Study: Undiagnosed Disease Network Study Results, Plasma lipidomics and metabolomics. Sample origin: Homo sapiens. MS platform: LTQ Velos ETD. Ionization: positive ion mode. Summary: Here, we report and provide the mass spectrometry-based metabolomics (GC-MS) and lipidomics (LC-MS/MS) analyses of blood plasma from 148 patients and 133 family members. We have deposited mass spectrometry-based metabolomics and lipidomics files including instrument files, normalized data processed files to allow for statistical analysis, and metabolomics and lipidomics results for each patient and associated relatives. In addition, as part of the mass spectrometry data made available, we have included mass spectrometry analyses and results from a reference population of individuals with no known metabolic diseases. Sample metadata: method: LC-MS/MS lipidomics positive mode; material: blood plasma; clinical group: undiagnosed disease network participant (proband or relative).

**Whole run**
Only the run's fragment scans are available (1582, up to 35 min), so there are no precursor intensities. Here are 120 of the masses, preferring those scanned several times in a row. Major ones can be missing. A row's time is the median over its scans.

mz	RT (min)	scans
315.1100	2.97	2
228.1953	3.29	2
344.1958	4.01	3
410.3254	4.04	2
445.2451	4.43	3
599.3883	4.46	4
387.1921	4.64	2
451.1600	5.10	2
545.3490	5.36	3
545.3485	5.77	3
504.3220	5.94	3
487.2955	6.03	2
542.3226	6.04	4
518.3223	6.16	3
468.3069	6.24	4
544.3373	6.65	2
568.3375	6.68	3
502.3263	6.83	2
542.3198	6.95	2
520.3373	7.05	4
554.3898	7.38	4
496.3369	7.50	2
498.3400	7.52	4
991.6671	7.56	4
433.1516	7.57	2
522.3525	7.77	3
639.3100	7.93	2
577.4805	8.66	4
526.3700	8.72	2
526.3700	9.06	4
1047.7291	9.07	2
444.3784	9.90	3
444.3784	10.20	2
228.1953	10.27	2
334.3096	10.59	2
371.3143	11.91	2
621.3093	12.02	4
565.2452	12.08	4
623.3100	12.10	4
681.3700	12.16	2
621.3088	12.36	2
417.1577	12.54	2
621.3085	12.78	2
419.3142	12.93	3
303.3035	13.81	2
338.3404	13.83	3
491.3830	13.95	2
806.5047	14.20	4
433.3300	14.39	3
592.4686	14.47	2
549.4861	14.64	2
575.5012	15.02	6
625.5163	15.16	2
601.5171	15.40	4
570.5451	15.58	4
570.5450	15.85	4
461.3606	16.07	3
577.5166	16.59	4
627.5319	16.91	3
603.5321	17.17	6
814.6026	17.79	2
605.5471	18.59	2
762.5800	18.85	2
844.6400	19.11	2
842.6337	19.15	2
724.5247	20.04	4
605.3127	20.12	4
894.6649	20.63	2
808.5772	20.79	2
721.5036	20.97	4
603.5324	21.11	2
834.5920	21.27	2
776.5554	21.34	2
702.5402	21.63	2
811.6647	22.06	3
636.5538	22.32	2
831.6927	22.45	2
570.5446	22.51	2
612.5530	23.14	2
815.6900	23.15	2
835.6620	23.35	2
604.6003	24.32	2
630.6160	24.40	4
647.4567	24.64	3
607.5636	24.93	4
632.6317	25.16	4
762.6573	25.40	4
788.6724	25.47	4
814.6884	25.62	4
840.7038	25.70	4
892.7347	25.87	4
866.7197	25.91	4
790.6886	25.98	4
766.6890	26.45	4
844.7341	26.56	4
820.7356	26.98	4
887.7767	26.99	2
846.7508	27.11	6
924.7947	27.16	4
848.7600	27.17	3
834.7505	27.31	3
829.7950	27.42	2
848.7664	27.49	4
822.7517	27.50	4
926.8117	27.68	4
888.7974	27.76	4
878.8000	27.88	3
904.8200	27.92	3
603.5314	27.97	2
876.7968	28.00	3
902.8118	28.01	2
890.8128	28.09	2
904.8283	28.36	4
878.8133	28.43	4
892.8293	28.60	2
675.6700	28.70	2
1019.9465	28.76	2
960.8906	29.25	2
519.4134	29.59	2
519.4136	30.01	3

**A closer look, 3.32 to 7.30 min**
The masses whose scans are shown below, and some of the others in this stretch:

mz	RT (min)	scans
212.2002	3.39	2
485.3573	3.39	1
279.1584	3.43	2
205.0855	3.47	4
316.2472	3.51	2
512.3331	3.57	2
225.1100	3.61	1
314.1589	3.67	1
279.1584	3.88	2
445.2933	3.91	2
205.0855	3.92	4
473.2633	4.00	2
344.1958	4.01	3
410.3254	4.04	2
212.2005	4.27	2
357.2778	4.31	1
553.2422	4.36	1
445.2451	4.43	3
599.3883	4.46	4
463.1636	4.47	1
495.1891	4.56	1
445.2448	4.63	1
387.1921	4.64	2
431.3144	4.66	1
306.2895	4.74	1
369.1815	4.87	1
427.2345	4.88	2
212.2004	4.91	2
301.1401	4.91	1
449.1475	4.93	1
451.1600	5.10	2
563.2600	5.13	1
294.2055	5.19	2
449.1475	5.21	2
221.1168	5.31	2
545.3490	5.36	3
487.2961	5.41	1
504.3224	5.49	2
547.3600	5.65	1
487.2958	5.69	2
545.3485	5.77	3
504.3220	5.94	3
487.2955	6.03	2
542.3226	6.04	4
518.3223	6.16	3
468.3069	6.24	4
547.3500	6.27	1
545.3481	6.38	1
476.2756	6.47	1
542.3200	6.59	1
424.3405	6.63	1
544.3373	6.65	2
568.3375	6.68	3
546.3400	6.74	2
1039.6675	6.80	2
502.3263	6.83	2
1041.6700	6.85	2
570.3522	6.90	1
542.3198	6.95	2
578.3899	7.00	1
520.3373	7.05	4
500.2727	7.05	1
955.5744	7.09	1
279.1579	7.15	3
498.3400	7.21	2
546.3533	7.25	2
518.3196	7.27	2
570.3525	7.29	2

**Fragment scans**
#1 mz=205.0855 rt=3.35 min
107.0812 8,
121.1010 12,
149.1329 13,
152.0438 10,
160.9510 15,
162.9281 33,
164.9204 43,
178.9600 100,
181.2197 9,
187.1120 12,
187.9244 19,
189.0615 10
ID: Likely inorganic or metal-containing ion. Confidence 0.80.

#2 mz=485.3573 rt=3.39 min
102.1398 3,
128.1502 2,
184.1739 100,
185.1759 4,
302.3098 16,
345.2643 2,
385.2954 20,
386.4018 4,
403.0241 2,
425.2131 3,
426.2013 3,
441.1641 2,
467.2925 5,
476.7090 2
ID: Ion formula probably C26H49N2O6+. A better scan would help confirm this. Some main peaks are unassigned, so the spectrum may be mixed.

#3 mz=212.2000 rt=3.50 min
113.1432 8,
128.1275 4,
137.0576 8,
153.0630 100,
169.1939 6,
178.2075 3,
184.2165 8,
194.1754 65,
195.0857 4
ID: Ion formula probably C13H26NO+. Some main peaks are unassigned, so the spectrum may be mixed.

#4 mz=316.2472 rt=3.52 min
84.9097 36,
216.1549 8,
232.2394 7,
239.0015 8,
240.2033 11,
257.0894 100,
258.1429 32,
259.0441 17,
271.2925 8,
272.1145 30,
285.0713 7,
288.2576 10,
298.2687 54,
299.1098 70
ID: Ion formula probably C17H34NO4+. A better scan would help confirm this. Some main peaks are unassigned, so the spectrum may be mixed.

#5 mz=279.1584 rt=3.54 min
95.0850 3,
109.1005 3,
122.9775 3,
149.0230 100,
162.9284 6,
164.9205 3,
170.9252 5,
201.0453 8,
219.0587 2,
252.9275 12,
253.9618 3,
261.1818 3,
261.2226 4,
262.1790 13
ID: Ion C16H23O4+, likely [M+H]+ of C16H22O4; structure open. Confidence 0.91. Class: Benzene and substituted derivatives. A better scan would help confirm this.
Annotated peaks: 149.0230 C8H5O3+ loss of C8H18O

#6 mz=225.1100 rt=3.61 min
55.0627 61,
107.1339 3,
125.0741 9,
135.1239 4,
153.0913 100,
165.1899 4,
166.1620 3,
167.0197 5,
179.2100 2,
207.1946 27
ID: Ion C12H17O4+, likely [M+H]+ of C12H16O4; structure open. A better scan would help confirm this. Confidence 0.78.
Annotated peaks: 153.0913 C9H13O2+ loss of C3H4O2

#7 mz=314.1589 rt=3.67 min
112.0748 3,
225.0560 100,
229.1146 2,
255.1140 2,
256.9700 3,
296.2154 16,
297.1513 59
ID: Ion formula probably C15H24NO6+. A better scan would help confirm this. Some main peaks are unassigned, so the spectrum may be mixed.

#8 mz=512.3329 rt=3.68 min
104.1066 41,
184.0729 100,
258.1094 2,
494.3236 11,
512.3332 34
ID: A weak lead: LPC 16:0;O, C24H50NO8P, [M+H]+. Confidence 0.99.
Annotated peaks: 104.1066 C5H14NO+; 184.0729 C5H15NO4P+; 494.3236 C24H49NO7P+ loss of H2O; 512.3332 precursor

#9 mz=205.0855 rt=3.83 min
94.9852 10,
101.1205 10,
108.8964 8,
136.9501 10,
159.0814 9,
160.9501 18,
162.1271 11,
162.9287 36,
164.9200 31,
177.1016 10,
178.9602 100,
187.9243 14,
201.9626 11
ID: Likely inorganic or metal-containing ion. Confidence 0.80.

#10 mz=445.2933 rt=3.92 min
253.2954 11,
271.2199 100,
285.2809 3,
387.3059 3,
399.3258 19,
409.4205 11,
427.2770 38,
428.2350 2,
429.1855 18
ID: The ion is C27H41O5+. A better scan would help confirm this. Some main peaks are unassigned, so the spectrum may be mixed.

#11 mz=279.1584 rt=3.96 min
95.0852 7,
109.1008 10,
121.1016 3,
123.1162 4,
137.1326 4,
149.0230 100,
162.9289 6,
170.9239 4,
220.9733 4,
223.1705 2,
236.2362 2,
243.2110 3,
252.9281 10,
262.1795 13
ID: Ion C16H23O4+, likely [M+H]+ of C16H22O4; structure open. A better scan would help confirm this. Confidence 0.80.
Candidates for C16H22O4 [M+H]+, with the chance of each: Dibutyl phthalate, CCCCOC(=O)c1ccccc1C(=O)OCCCC (0.12); Diisobutyl phthalate, CC(C)COC(=O)c1ccccc1C(=O)OCC(C)C (0.03); Octyl hydrogen phthalate, CCCCCCCCOC(=O)c1ccccc1C(=O)O (0.03); something else (0.82)
Annotated peaks: 95.0852 C7H11+ loss of C9H12O4; 109.1008 C8H13+ loss of C8H10O4; 123.1162 C9H15+ loss of C7H8O4; 149.0230 C8H5O3+ loss of C8H18O

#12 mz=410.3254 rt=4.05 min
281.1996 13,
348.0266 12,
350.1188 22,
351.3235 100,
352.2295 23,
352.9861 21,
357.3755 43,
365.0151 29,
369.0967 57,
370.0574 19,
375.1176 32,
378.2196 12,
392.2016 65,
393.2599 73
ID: Ion formula probably C24H44NO4+. A better scan would help confirm this. Some main peaks are unassigned, so the spectrum may be mixed.

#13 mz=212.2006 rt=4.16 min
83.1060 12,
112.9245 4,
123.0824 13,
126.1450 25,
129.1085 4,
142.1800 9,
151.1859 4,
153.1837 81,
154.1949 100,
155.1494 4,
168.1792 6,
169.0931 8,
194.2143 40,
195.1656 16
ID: Ion formula probably C13H26NO+. A better scan would help confirm this. Some main peaks are unassigned, so the spectrum may be mixed.

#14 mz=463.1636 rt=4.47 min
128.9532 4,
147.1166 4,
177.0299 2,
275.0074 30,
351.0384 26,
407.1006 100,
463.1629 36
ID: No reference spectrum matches. Candidate ion formulas, none certain: C29H23N2O4+, score 0.43.

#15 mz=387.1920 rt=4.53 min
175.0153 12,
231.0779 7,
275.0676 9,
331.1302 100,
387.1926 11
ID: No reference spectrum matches. Candidate ion formulas, none certain: C19H32O6P+, score 0.21. Neutral losses: C4H8 to 331.1302.

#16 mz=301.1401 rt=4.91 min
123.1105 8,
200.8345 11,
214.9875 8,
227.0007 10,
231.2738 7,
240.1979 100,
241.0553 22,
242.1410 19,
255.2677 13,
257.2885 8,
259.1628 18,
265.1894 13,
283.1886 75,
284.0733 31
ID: The ion is C16H22NaO4+. This ion alone may not settle the call. Some main peaks are unassigned, so the spectrum may be mixed.

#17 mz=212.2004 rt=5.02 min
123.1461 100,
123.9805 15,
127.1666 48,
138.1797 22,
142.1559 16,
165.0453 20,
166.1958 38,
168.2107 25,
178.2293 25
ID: Ion formula probably C13H26NO+. Some main peaks are unassigned, so the spectrum may be mixed.

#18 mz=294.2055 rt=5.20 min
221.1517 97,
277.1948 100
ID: Ion formula probably C17H28NO3+. Some main peaks are unassigned, so the spectrum may be mixed.

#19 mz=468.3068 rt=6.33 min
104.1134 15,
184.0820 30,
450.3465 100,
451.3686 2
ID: The ion is C22H47NO7P+. A better scan would help confirm this. Some main peaks are unassigned, so the spectrum may be mixed.

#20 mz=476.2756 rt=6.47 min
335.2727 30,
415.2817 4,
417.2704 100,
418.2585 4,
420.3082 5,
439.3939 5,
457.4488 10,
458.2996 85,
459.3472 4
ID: The ion is C23H43NO7P+. A better scan would help confirm this.

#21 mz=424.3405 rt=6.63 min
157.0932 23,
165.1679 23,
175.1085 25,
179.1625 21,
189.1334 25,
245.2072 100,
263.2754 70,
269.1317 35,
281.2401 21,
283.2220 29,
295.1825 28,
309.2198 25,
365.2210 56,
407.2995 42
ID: Ion formula probably C25H46NO4+. A better scan would help confirm this. Some main peaks are unassigned, so the spectrum may be mixed.

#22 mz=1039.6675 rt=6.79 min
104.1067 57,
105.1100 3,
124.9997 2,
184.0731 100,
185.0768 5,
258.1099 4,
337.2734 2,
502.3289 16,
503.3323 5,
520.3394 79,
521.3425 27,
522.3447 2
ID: Ion formula probably C52H101N2O14P2+. Confidence 0.84.
Annotated peaks: 104.1067 C5H14NO+; 184.0731 C5H15NO4P+

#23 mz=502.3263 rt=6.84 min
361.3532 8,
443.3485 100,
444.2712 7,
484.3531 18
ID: Ion formula probably C26H49NO6P+. A better scan would help confirm this.

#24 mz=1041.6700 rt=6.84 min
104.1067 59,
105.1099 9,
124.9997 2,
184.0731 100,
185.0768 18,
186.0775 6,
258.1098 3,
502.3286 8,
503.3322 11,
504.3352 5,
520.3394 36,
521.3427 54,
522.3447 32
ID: Ion formula probably C52H101N2O14P2+. What was isolated is the M+2 isotope of that ion. Confidence 0.63.

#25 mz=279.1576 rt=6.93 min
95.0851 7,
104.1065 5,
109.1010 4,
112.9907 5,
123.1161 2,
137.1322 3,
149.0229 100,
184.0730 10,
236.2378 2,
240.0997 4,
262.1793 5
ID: Ion C16H23O4+, likely [M+H]+ of C16H22O4; structure open. Confidence 0.96. Class: Benzene and substituted derivatives.
Annotated peaks: 95.0851 C7H11+ loss of C9H12O4; 149.0229 C8H5O3+ loss of C8H18O

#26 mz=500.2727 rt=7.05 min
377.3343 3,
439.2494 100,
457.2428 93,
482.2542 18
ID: The ion is C23H44NNaO7P+. A better scan would help confirm this. Some main peaks are unassigned, so the spectrum may be mixed.

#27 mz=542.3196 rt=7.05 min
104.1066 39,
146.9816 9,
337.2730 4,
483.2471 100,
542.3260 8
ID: Ion C26H50NNaO7P+, likely [M+Na]+ of C26H50NO7P; structure open. Confidence 0.97.
Annotated peaks: 104.1066 C5H14NO+; 146.9816 C2H5NaO4P+; 483.2471 C23H41NaO7P+ loss of C3H9N; 542.3260 precursor

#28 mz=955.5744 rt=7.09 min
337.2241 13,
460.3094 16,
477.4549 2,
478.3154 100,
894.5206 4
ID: A weak lead: LPE 18:2, C23H44NO7P, [2M+H]+. This ion alone may not settle the call. Confidence 0.68.
Annotated peaks: 337.2241 C15H34N2O4P+; 460.3094 C24H48NO3P2+; 478.3154 C27H44NO6+

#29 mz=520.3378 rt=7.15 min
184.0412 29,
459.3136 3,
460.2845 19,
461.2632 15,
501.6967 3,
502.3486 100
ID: Ion formula probably C26H51NO7P+. A better scan would help confirm this. Some main peaks are unassigned, so the spectrum may be mixed.

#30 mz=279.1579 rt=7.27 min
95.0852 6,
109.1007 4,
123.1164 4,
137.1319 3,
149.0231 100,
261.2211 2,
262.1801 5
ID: [M+H]+ of C16H22O4; a weak lead is Dibutyl phthalate, CCCCOC(=O)c1ccccc1C(=O)OCCCC or something close to it. Confidence 0.51. Class: Benzene and substituted derivatives.
Annotated peaks: 95.0852 C7H11+ loss of C9H12O4; 123.1164 C9H15+ loss of C7H8O4; 149.0231 C8H5O3+ loss of C8H18O

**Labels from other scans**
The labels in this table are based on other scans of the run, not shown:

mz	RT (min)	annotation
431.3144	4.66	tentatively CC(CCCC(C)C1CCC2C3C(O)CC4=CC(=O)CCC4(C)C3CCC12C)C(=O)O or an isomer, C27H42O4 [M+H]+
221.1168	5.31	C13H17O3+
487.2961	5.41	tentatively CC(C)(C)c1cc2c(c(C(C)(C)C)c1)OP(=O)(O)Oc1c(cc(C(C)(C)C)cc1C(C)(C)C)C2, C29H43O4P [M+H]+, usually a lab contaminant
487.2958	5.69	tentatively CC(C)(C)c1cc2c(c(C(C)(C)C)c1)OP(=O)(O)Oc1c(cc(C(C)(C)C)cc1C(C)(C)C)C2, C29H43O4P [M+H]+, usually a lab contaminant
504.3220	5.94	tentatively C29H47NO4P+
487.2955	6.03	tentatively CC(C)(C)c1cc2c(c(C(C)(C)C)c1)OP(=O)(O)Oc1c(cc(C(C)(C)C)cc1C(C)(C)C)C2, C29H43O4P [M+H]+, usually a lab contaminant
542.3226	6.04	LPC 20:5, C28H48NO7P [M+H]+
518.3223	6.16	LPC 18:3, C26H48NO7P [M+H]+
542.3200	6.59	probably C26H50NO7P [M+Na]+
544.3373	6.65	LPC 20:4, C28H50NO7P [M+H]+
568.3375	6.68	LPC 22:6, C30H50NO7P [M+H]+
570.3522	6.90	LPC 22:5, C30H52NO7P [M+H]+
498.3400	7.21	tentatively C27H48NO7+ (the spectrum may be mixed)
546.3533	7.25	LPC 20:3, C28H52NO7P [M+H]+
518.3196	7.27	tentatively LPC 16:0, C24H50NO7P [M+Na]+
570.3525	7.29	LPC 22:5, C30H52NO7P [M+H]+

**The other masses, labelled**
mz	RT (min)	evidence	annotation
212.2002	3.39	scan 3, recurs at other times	tentatively C13H26NO+ (the spectrum may be mixed) (perhaps background, or a peak's tail)
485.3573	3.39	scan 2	tentatively C26H49N2O6+ (the spectrum may be mixed)
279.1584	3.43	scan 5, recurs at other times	probably C16H22O4 [M+H]+ (perhaps background, or a peak's tail)
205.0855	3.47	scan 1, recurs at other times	probably an inorganic or metal-containing ion (perhaps background, or a peak's tail)
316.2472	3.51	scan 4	tentatively C17H34NO4+ (the spectrum may be mixed)
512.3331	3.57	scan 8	tentatively LPC 16:0;O, C24H50NO8P [M+H]+
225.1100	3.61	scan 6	probably C12H16O4 [M+H]+
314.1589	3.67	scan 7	tentatively C15H24NO6+ (the spectrum may be mixed)
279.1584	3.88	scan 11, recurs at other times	probably C16H22O4 [M+H]+ (perhaps background, or a peak's tail)
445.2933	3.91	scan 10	probably C27H41O5+ (the spectrum may be mixed)
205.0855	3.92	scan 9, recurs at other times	probably an inorganic or metal-containing ion (perhaps background, or a peak's tail)
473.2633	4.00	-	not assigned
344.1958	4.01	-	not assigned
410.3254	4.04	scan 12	tentatively C24H44NO4+ (the spectrum may be mixed)
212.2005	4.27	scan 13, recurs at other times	tentatively C13H26NO+ (the spectrum may be mixed) (perhaps background, or a peak's tail)
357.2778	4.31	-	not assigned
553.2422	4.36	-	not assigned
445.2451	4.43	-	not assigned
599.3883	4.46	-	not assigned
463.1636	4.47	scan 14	not assigned
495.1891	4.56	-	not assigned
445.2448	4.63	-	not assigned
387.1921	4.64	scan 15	not assigned
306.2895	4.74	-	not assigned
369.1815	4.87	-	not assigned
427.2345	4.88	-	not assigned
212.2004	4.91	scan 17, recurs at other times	tentatively C13H26NO+ (the spectrum may be mixed) (perhaps background, or a peak's tail)
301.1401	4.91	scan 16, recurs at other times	probably C16H22NaO4+ (the spectrum may be mixed) (perhaps background, or a peak's tail)
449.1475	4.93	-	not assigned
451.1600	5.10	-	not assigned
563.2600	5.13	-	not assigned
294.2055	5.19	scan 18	tentatively C17H28NO3+ (the spectrum may be mixed)
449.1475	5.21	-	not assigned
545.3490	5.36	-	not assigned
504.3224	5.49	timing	probably [M+NH4]+ of the molecule that gives 487.2961 (C29H43O4P), usually a lab contaminant
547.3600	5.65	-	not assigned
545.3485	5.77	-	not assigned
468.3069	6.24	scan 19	probably C22H47NO7P+ (the spectrum may be mixed)
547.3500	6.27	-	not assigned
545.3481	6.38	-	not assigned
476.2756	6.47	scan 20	probably C23H43NO7P+
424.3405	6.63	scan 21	tentatively C25H46NO4+ (the spectrum may be mixed)
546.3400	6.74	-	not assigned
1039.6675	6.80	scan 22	tentatively C52H101N2O14P2+
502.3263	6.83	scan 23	tentatively C26H49NO6P+
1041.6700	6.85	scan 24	perhaps an isotope peak of C52H101N2O14P2+
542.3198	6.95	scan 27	probably C26H50NO7P [M+Na]+
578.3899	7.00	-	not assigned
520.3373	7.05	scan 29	tentatively C26H51NO7P+ (the spectrum may be mixed)
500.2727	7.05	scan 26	probably C23H44NNaO7P+ (the spectrum may be mixed)
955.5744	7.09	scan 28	tentatively LPE 18:2, C23H44NO7P [2M+H]+
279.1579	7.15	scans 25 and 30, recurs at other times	tentatively Dibutyl phthalate or an isomer, C16H22O4 [M+H]+, usually a lab contaminant (perhaps background, or a peak's tail)

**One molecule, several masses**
- At 5.41 min, 2 masses probably come from one molecule, tentatively CC(C)(C)c1cc2c(c(C(C)(C)C)c1)OP(=O)(O)Oc1c(cc(C(C)(C)C)cc1C(C)(C)C)C2 (C29H43O4P), usually a lab contaminant: 487.2961 [M+H]+ and 504.3224 [M+NH4]+.